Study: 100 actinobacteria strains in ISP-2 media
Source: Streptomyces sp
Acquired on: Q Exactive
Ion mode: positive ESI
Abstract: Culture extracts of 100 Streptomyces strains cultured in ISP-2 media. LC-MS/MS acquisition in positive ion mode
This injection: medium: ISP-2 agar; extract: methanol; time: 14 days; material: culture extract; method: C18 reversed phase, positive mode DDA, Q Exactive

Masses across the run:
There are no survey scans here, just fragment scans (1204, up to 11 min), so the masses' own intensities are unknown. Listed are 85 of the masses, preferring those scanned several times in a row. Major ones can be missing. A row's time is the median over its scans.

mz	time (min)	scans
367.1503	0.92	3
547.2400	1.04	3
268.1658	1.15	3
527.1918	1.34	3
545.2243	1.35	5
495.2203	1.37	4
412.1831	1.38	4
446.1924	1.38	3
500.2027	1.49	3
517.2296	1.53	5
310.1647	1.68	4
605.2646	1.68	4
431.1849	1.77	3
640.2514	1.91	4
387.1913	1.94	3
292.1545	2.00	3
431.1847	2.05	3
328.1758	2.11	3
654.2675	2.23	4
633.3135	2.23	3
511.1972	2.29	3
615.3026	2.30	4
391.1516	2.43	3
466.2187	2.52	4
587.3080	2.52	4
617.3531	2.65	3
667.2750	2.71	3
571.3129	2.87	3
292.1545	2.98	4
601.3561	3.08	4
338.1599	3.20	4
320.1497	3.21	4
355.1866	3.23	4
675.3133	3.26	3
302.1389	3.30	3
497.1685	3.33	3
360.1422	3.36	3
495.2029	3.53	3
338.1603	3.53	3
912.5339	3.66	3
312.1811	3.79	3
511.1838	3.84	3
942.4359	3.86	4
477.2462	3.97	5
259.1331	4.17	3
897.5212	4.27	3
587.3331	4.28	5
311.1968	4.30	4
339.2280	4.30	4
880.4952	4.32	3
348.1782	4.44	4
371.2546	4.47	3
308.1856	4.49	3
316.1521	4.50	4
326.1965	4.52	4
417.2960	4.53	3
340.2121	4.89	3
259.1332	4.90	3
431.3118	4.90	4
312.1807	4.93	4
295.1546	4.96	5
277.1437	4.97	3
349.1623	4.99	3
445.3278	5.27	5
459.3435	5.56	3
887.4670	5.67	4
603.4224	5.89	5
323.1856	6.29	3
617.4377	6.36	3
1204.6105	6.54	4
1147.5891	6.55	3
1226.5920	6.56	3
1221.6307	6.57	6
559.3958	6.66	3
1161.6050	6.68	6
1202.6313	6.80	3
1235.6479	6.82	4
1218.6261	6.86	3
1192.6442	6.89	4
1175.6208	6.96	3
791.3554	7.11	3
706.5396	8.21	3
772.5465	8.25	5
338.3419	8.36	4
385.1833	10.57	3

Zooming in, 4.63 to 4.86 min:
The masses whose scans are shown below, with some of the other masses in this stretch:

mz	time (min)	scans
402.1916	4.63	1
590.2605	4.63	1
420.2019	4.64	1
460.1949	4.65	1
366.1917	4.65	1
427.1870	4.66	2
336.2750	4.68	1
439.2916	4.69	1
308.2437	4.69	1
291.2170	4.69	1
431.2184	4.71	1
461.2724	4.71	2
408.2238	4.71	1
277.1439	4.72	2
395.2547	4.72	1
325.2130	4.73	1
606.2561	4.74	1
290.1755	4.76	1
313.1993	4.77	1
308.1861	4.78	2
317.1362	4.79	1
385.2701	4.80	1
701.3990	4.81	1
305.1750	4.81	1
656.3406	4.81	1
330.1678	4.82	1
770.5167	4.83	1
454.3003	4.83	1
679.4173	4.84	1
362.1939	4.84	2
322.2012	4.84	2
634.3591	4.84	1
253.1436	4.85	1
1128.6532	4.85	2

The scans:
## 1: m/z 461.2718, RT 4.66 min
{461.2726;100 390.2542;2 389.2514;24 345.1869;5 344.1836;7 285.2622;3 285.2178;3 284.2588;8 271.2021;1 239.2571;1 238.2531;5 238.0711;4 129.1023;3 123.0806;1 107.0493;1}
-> Low-mass fragments fit 107.0493 C7H7O+.

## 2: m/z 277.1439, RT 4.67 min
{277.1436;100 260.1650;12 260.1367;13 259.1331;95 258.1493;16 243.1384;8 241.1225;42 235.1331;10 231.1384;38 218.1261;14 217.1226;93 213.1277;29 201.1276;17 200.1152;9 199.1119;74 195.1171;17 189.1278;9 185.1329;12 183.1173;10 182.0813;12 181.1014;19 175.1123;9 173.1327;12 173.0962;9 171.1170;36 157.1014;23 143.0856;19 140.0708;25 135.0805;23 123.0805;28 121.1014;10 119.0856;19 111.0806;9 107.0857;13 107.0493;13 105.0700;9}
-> Composition C16H21O4+; not identified further. Estimated probability 1.00.
Peak assignments:
- 277.1436: C16H21O4+ precursor
- 259.1331: C16H19O3+ (H2O lost)
- 241.1225: C16H17O2+ (2 H2O lost)
- 235.1331: C14H19O3+ (C2H2O lost)
- 231.1384: C15H19O2+ (CH2O2 lost)
- 217.1226: C14H17O2+ (C2H4O2 lost)
- 213.1277: C15H17O+ (CH2O2 + H2O lost)
- 201.1276: C14H17O+ (C2H4O3 lost)
- 199.1119: C14H15O+ (C2H6O3 lost)
- 195.1171: C15H15+
- 189.1278: C13H17O+ (C3H4O3 lost)
- 185.1329: C14H17+ (C2H4O4 lost)
- 183.1173: C14H15+ (C2H6O4 lost)
- 181.1014: C14H13+
- 175.1123: C12H15O+ (C4H6O3 lost)
- 173.1327: C13H17+ (C3H4O4 lost)
- 173.0962: C12H13O+ (C4H8O3 lost)
- 171.1170: C13H15+ (C3H6O4 lost)
- 157.1014: C12H13+ (C4H8O4 lost)
- 143.0856: C11H11+ (C5H10O4 lost)
- 135.0805: C9H11O+ (C7H10O3 lost)
- 123.0805: C8H11O+ (C8H10O3 lost)
- 121.1014: C9H13+ (C7H8O4 lost)
- 119.0856: C9H11+ (C7H10O4 lost)
- 111.0806: C7H11O+ (C9H10O3 lost)
- 107.0857: C8H11+ (C8H10O4 lost)
- 107.0493: C7H7O+ (C9H14O3 lost)
- 105.0700: C8H9+ (C8H12O4 lost)

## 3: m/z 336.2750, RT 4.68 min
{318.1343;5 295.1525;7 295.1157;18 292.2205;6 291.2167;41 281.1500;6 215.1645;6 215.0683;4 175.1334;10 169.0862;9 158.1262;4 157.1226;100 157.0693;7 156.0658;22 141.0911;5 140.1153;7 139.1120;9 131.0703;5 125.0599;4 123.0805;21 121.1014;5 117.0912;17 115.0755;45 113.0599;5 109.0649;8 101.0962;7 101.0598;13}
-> C17H38NO5+; most likely C17H34O5 as [M+NH4]+. No structure assigned. Estimated probability 0.85.
Peak assignments:
- 291.2167: C15H31O5+ (C2H7N lost)
- 175.1334: C9H19O3+ (C8H19NO2 lost)
- 169.0862: C9H13O3+
- 157.1226: C9H17O2+
- 141.0911: C8H13O2+
- 139.1120: C9H15O+
- 131.0703: C6H11O3+
- 125.0599: C7H9O2+
- 123.0805: C8H11O+
- 121.1014: C9H13+
- 117.0912: C6H13O2+
- 115.0755: C6H11O2+
- 113.0599: C6H9O2+
- 109.0649: C7H9O+
- 101.0962: C6H13O+
- 101.0598: C5H9O2+

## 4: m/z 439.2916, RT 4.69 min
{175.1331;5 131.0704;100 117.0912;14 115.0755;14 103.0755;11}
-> C21H43O9+; most likely C21H42O9 as [M+H]+. No structure assigned. Estimated probability 0.84.
Candidates for C21H42O9 [M+H]+, with the chance of each:
- 15% CC(O)COC(C)COC(C)COC(C)COC(C)COC(C)COC(C)C(=O)O (in silico)
- 9% CC(O)COC(C)COC(C)COC(C)COC(C)COC(C)COCCC(=O)O
- 76% not listed
Peak assignments:
- 175.1331: C9H19O3+
- 131.0704: C6H11O3+
- 117.0912: C6H13O2+
- 115.0755: C6H11O2+
- 103.0755: C5H11O2+

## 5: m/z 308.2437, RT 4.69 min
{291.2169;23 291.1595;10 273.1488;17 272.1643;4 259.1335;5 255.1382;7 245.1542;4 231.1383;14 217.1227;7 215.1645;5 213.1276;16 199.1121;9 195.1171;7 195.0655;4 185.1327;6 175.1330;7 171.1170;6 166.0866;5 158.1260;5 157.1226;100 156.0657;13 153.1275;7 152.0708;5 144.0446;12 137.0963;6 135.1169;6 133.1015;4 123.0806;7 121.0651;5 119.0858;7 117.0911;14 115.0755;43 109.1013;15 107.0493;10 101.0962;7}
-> Best ion formula, uncertain: C15H34NO5+. Estimated probability 0.57.
Peak assignments:
- 291.2169: C15H31O5+ (NH3 lost)
- 215.1645: C12H23O3+
- 175.1330: C9H19O3+ (C6H15NO2 lost)
- 157.1226: C9H17O2+
- 153.1275: C10H17O+
- 137.0963: C9H13O+
- 135.1169: C10H15+
- 133.1015: C10H13+
- 123.0806: C8H11O+
- 121.0651: C8H9O+
- 119.0858: C9H11+
- 117.0911: C6H13O2+ (C9H21NO3 lost)
- 115.0755: C6H11O2+
- 109.1013: C8H13+
- 107.0493: C7H7O+
- 101.0962: C6H13O+

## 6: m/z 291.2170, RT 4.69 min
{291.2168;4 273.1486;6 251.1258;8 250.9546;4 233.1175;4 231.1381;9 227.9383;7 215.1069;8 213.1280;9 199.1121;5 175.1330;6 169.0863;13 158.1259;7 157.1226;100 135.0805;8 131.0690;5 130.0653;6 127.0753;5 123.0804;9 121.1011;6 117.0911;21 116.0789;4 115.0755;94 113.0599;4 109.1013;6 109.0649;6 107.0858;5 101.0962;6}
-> C15H31O5+; most likely C15H30O5 as [M+H]+. No structure assigned. Estimated probability 0.91.
Peak assignments:
- 291.2168: C15H31O5+ precursor
- 175.1330: C9H19O3+ (C6H12O2 lost)
- 157.1226: C9H17O2+ (C6H14O3 lost)
- 135.0805: C9H11O+
- 127.0753: C7H11O2+
- 123.0804: C8H11O+
- 121.1011: C9H13+
- 117.0911: C6H13O2+ (C9H18O3 lost)
- 115.0755: C6H11O2+ (C9H20O3 lost)
- 113.0599: C6H9O2+
- 109.1013: C8H13+
- 109.0649: C7H9O+
- 107.0858: C8H11+
- 101.0962: C6H13O+ (C9H18O4 lost)

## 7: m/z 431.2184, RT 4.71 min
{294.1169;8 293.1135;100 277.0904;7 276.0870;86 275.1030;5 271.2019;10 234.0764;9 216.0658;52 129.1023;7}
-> C23H31N2O6+; most likely C23H30N2O6 as [M+H]+. No structure assigned. Estimated probability 0.83.
Peak assignments:
- 293.1135: C14H17N2O5+ (C9H14O lost)
- 276.0870: C14H14NO5+ (C9H17NO lost)
- 275.1030: C14H15N2O4+ (C9H16O2 lost)
- 234.0764: C12H12NO4+ (C11H19NO2 lost)
- 216.0658: C12H10NO3+
- 129.1023: C6H13N2O+

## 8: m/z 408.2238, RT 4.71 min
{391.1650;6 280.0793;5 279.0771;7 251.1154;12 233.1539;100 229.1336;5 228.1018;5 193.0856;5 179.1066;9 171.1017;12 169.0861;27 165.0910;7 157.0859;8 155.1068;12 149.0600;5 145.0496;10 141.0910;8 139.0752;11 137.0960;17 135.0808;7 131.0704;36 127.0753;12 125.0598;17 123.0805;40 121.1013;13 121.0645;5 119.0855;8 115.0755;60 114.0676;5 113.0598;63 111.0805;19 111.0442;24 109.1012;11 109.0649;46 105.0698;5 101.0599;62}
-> C18H34NO9+; most likely C18H30O9 as [M+NH4]+. No structure assigned. Estimated probability 0.74.
Peak assignments:
- 233.1539: C15H21O2+
- 193.0856: C11H13O3+
- 179.1066: C11H15O2+
- 171.1017: C9H15O3+
- 169.0861: C9H13O3+
- 165.0910: C10H13O2+
- 157.0859: C8H13O3+
- 155.1068: C9H15O2+
- 149.0600: C9H9O2+
- 145.0496: C6H9O4+
- 141.0910: C8H13O2+
- 139.0752: C8H11O2+
- 137.0960: C9H13O+
- 135.0808: C9H11O+
- 131.0704: C6H11O3+
- 127.0753: C7H11O2+
- 125.0598: C7H9O2+
- 123.0805: C8H11O+
- 121.1013: C9H13+
- 121.0645: C8H9O+
- 119.0855: C9H11+
- 115.0755: C6H11O2+
- 113.0598: C6H9O2+
- 111.0805: C7H11O+
- 111.0442: C6H7O2+
- 109.1012: C8H13+
- 109.0649: C7H9O+
- 105.0698: C8H9+
- 101.0599: C5H9O2+

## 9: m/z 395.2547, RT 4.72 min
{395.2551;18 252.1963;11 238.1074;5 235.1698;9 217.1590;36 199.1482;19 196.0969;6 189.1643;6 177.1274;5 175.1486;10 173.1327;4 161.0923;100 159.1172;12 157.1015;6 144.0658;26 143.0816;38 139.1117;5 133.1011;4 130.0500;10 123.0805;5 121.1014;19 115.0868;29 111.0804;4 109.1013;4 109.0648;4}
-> Best ion formula, uncertain: C21H35N2O5+. Estimated probability 0.78.
Peak assignments:
- 395.2551: C21H35N2O5+ precursor
- 252.1963: C15H26NO2+ (C6H9NO3 lost)
- 238.1074: C12H16NO4+ (C9H19NO lost)
- 235.1698: C15H23O2+ (C6H12N2O3 lost)
- 217.1590: C15H21O+ (C6H14N2O4 lost)
- 199.1482: C15H19+ (C6H16N2O5 lost)
- 196.0969: C10H14NO3+ (C11H21NO2 lost)
- 189.1643: C14H21+
- 177.1274: C12H17O+
- 175.1486: C13H19+
- 173.1327: C13H17+
- 161.0923: C6H13N2O3+
- 159.1172: C12H15+
- 157.1015: C12H13+
- 144.0658: C6H10NO3+
- 143.0816: C6H11N2O2+
- 139.1117: C9H15O+
- 133.1011: C10H13+
- 130.0500: C5H8NO3+
- 123.0805: C8H11O+
- 121.1014: C9H13+
- 115.0868: C5H11N2O+
- 111.0804: C7H11O+
- 109.1013: C8H13+
- 109.0648: C7H9O+

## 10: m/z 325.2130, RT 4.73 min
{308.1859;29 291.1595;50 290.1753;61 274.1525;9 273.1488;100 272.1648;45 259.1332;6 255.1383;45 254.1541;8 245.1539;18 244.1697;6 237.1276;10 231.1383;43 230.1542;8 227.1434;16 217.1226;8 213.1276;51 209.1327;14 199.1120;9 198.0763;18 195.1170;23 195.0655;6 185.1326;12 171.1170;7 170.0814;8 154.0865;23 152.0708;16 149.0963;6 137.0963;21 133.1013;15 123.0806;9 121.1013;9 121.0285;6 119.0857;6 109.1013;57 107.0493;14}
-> C17H29N2O4+; most likely C17H25NO4 as [M+NH4]+. No structure assigned. Estimated probability 0.84.
Candidates for C17H25NO4 [M+NH4]+, with the chance of each:
- 5% 9-Methylstreptimidone, CC=CC(C)=CC(C)C(=O)CC(O)CC1CC(=O)NC(=O)C1
- 5% Antibiotic S 632-C, CC=CC(C)=CC(C)C(=O)CC1CC(CC(N)=O)CC(=O)O1
- 90% not listed
Peak assignments:
- 308.1859: C17H26NO4+ (NH3 lost)
- 290.1753: C17H24NO3+ (H2O + NH3 lost)
- 272.1648: C17H22NO2+ (2 H2O + NH3 lost)
- 254.1541: C17H20NO+
- 245.1539: C16H21O2+
- 244.1697: C16H22NO+
- 231.1383: C15H19O2+
- 230.1542: C15H20NO+
- 227.1434: C16H19O+
- 217.1226: C14H17O2+
- 213.1276: C15H17O+
- 209.1327: C16H17+
- 199.1120: C14H15O+
- 198.0763: C9H12NO4+ (C8H17N lost)
- 195.1170: C15H15+
- 195.0655: C10H11O4+ (C7H18N2 lost)
- 185.1326: C14H17+
- 171.1170: C13H15+
- 170.0814: C8H12NO3+ (C9H17NO lost)
- 154.0865: C8H12NO2+ (C9H17NO2 lost)
- 152.0708: C8H10NO2+ (C9H19NO2 lost)
- 149.0963: C10H13O+ (C7H16N2O3 lost)
- 137.0963: C9H13O+ (C8H16N2O3 lost)
- 133.1013: C10H13+ (C7H16N2O4 lost)
- 123.0806: C8H11O+
- 121.1013: C9H13+
- 121.0285: C7H5O2+
- 119.0857: C9H11+
- 109.1013: C8H13+
- 107.0493: C7H7O+

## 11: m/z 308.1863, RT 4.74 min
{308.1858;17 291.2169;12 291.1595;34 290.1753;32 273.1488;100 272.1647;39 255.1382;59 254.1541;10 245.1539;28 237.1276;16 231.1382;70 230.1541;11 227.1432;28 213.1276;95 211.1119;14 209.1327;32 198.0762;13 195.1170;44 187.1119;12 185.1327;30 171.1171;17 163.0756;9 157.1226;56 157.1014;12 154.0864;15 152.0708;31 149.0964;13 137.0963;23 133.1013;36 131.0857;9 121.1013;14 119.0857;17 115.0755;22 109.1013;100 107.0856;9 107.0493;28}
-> Comes out with scan 10, and together they fit one molecule, C17H25NO4, as [M+NH4]+ there and [M+H]+ here. So this ion is probably C17H26NO4+.
Peak assignments:
- 308.1858: C17H26NO4+ precursor
- 291.1595: C17H23O4+ (NH3 lost)
- 290.1753: C17H24NO3+ (H2O lost)
- 273.1488: C17H21O3+ (H2O + NH3 lost)
- 272.1647: C17H22NO2+ (2 H2O lost)
- 255.1382: C17H19O2+ (2 H2O + NH3 lost)
- 254.1541: C17H20NO+ (3 H2O lost)
- 245.1539: C16H21O2+ (CH5NO2 lost)
- 237.1276: C17H17O+
- 231.1382: C15H19O2+ (C2H7NO2 lost)
- 230.1541: C15H20NO+ (C2H6O3 lost)
- 227.1432: C16H19O+
- 213.1276: C15H17O+
- 211.1119: C15H15O+
- 209.1327: C16H17+
- 198.0762: C9H12NO4+ (C8H14 lost)
- 195.1170: C15H15+
- 187.1119: C13H15O+ (C4H11NO3 lost)
- 185.1327: C14H17+ (C3H9NO4 lost)
- 171.1171: C13H15+ (C4H11NO4 lost)
- 163.0756: C10H11O2+ (C7H15NO2 lost)
- 157.1226: C9H17O2+ (C8H9NO2 lost)
- 157.1014: C12H13+ (C5H13NO4 lost)
- 154.0864: C8H12NO2+ (C9H14O2 lost)
- 152.0708: C8H10NO2+ (C9H16O2 lost)
- 149.0964: C10H13O+ (C7H13NO3 lost)
- 137.0963: C9H13O+ (C8H13NO3 lost)
- 133.1013: C10H13+ (C7H13NO4 lost)
- 131.0857: C10H11+ (C7H15NO4 lost)
- 121.1013: C9H13+ (C8H13NO4 lost)
- 119.0857: C9H11+ (C8H15NO4 lost)
- 115.0755: C6H11O2+ (C11H15NO2 lost)
- 109.1013: C8H13+ (C9H13NO4 lost)
- 107.0856: C8H11+
- 107.0493: C7H7O+

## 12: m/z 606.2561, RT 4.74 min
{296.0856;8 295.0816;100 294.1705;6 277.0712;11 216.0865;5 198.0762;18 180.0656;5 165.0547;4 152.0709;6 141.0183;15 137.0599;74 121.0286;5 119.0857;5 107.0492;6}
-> Low-mass fragments fit 152.0709 C8H10NO2+. Tentative formulas, best first: C30H40NO12+ 0.24.

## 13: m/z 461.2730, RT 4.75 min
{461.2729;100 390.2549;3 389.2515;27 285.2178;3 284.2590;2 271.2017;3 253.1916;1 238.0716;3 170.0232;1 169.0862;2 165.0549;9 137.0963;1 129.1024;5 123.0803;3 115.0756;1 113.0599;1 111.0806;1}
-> Comes out with scan 4, and the two masses fit one molecule, C21H42O9, as [M+H]+ there and [M+Na]+ here. From this scan alone: Low-mass fragments fit 129.1024 C6H13N2O+, 111.0806 C7H11O+.

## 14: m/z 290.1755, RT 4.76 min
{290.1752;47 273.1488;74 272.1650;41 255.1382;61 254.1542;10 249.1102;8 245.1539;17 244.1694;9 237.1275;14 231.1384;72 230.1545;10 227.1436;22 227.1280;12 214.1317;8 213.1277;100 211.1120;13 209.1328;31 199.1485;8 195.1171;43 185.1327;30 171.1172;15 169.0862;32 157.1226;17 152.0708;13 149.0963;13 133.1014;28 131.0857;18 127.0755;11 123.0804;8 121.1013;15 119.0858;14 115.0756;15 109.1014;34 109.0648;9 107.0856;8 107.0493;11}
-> Elutes with scan 10, and together they fit one molecule, C17H25NO4, as [M+NH4]+ there and [M+H-H2O]+ here. The ion is then C17H24NO3+.
Peak assignments:
- 290.1752: C17H24NO3+ precursor
- 273.1488: C17H21O3+ (NH3 lost)
- 272.1650: C17H22NO2+ (H2O lost)
- 255.1382: C17H19O2+ (H2O + NH3 lost)
- 254.1542: C17H20NO+ (2 H2O lost)
- 245.1539: C16H21O2+ (CH3NO lost)
- 244.1694: C16H22NO+ (CH2O2 lost)
- 237.1275: C17H17O+ (2 H2O + NH3 lost)
- 231.1384: C15H19O2+ (C2H5NO lost)
- 230.1545: C15H20NO+ (C2H4O2 lost)
- 227.1436: C16H19O+ (CH5NO2 lost)
- 213.1277: C15H17O+ (C2H7NO2 lost)
- 211.1120: C15H15O+
- 209.1328: C16H17+
- 199.1485: C15H19+ (C2H5NO3 lost)
- 195.1171: C15H15+
- 185.1327: C14H17+ (C3H7NO3 lost)
- 171.1172: C13H15+ (C4H9NO3 lost)
- 169.0862: C9H13O3+ (C8H11N lost)
- 157.1226: C9H17O2+ (C8H7NO lost)
- 152.0708: C8H10NO2+ (C9H14O lost)
- 149.0963: C10H13O+ (C7H11NO2 lost)
- 133.1014: C10H13+ (C7H11NO3 lost)
- 131.0857: C10H11+ (C7H13NO3 lost)
- 127.0755: C7H11O2+ (C10H13NO lost)
- 123.0804: C8H11O+ (C9H13NO2 lost)
- 121.1013: C9H13+ (C8H11NO3 lost)
- 119.0858: C9H11+ (C8H13NO3 lost)
- 115.0756: C6H11O2+ (C11H13NO lost)
- 109.1014: C8H13+ (C9H11NO3 lost)
- 109.0648: C7H9O+ (C10H15NO2 lost)
- 107.0856: C8H11+ (C9H13NO3 lost)
- 107.0493: C7H7O+ (C10H17NO2 lost)

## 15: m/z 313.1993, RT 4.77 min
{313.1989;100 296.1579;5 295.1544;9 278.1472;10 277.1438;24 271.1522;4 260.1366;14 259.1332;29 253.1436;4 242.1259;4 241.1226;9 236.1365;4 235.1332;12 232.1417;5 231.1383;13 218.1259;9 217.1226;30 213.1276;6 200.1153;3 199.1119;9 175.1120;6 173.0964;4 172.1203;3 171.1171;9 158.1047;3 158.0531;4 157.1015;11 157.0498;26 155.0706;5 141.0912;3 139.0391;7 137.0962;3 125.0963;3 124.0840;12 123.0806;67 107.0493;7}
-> Comes out with scan 6, and the two masses fit one molecule, C15H30O5, as [M+H]+ there and [M+Na]+ here. That would make the ion C15H30NaO5+.

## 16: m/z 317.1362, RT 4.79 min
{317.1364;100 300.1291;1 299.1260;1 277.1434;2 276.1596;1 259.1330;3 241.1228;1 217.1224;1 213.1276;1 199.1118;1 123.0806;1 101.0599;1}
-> Best ion formula, uncertain: C16H22NaO5+. Estimated probability 0.81.
Peak assignments:
- 317.1364: C16H22NaO5+ precursor
- 299.1260: C16H20NaO4+ (H2O lost)
- 277.1434: C16H21O4+ (HNaO lost)
- 259.1330: C16H19O3+
- 241.1228: C16H17O2+
- 217.1224: C14H17O2+ (C2H5NaO3 lost)
- 213.1276: C15H17O+
- 199.1118: C14H15O+
- 123.0806: C8H11O+ (C8H11NaO4 lost)
- 101.0599: C5H9O2+

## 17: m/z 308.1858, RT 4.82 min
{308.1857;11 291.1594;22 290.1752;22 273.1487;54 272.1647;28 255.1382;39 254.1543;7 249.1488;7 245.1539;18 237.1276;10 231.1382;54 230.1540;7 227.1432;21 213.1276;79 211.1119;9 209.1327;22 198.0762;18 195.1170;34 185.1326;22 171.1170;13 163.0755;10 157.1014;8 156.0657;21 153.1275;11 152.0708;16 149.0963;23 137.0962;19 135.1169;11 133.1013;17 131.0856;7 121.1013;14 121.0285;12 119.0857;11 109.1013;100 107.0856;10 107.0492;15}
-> Appears at about the same time as scan 10, and together they fit one molecule, C17H25NO4, as [M+NH4]+ there and [M+H]+ here. So this ion is probably C17H26NO4+.
Peak assignments:
- 308.1857: C17H26NO4+ precursor
- 291.1594: C17H23O4+ (NH3 lost)
- 290.1752: C17H24NO3+ (H2O lost)
- 273.1487: C17H21O3+ (H2O + NH3 lost)
- 272.1647: C17H22NO2+ (2 H2O lost)
- 255.1382: C17H19O2+ (2 H2O + NH3 lost)
- 254.1543: C17H20NO+ (3 H2O lost)
- 249.1488: C15H21O3+ (C2H5NO lost)
- 245.1539: C16H21O2+ (CH5NO2 lost)
- 237.1276: C17H17O+
- 231.1382: C15H19O2+ (C2H7NO2 lost)
- 230.1540: C15H20NO+ (C2H6O3 lost)
- 227.1432: C16H19O+
- 213.1276: C15H17O+
- 211.1119: C15H15O+
- 209.1327: C16H17+
- 198.0762: C9H12NO4+ (C8H14 lost)
- 195.1170: C15H15+
- 185.1326: C14H17+ (C3H9NO4 lost)
- 171.1170: C13H15+ (C4H11NO4 lost)
- 163.0755: C10H11O2+ (C7H15NO2 lost)
- 157.1014: C12H13+ (C5H13NO4 lost)
- 156.0657: C7H10NO3+ (C10H16O lost)
- 153.1275: C10H17O+ (C7H9NO3 lost)
- 152.0708: C8H10NO2+ (C9H16O2 lost)
- 149.0963: C10H13O+ (C7H13NO3 lost)
- 137.0962: C9H13O+ (C8H13NO3 lost)
- 135.1169: C10H15+ (C7H11NO4 lost)
- 133.1013: C10H13+ (C7H13NO4 lost)
- 131.0856: C10H11+ (C7H15NO4 lost)
- 121.1013: C9H13+ (C8H13NO4 lost)
- 121.0285: C7H5O2+ (C10H21NO2 lost)
- 119.0857: C9H11+ (C8H15NO4 lost)
- 109.1013: C8H13+ (C9H13NO4 lost)
- 107.0856: C8H11+
- 107.0492: C7H7O+

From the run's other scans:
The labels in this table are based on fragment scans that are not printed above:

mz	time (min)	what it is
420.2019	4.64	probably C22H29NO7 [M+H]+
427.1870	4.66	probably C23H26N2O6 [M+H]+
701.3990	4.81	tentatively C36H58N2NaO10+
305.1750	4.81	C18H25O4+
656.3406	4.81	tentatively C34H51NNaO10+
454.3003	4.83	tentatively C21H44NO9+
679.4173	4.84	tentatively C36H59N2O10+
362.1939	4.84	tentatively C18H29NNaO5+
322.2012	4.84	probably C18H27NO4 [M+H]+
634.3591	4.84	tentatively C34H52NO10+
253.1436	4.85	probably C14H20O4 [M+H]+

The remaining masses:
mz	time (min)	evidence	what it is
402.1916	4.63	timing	probably [M+H-H2O]+ of the molecule that gives 420.2019 (C22H29NO7)
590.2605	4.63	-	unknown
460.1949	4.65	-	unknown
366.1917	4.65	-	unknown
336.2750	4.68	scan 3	probably C17H34O5 [M+NH4]+
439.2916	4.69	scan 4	probably C21H42O9 [M+H]+
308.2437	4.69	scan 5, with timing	probably [M+NH4]+ of the molecule that gives 291.2170 (C15H30O5)
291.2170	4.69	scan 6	probably C15H30O5 [M+H]+
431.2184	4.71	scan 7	probably C23H30N2O6 [M+H]+
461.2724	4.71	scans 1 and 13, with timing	probably [M+Na]+ of the molecule that gives 439.2916 (C21H42O9)
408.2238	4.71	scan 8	probably C18H30O9 [M+NH4]+
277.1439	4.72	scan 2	C16H21O4+
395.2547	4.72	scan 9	tentatively C21H35N2O5+
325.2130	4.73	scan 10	probably C17H25NO4 [M+NH4]+
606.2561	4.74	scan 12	unknown
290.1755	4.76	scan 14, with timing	probably [M+H-H2O]+ of the molecule that gives 325.2130 (C17H25NO4)
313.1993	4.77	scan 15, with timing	probably [M+Na]+ of the molecule that gives 291.2170 (C15H30O5)
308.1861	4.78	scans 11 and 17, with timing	probably [M+H]+ of the molecule that gives 325.2130 (C17H25NO4)
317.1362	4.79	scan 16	tentatively C16H22NaO5+
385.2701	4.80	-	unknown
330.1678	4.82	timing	probably [M+Na]+ of the molecule that gives 325.2130 (C17H25NO4)
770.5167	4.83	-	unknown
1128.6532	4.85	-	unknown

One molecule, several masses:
- At 4.64 min, 2 masses probably come from one molecule, C22H29NO7: 420.2019 [M+H]+ and 402.1916 [M+H-H2O]+.
- At 4.69 min, 2 masses probably come from one molecule, C21H42O9: 439.2916 [M+H]+ and 461.2724 [M+Na]+.
- At 4.69 min, 3 masses probably come from one molecule, C15H30O5: 291.2170 [M+H]+, 313.1993 [M+Na]+ and 308.2437 [M+NH4]+.
- At 4.73 min, 4 masses probably come from one molecule, C17H25NO4: 325.2130 [M+NH4]+, 308.1861 [M+H]+, 330.1678 [M+Na]+ and 290.1755 [M+H-H2O]+.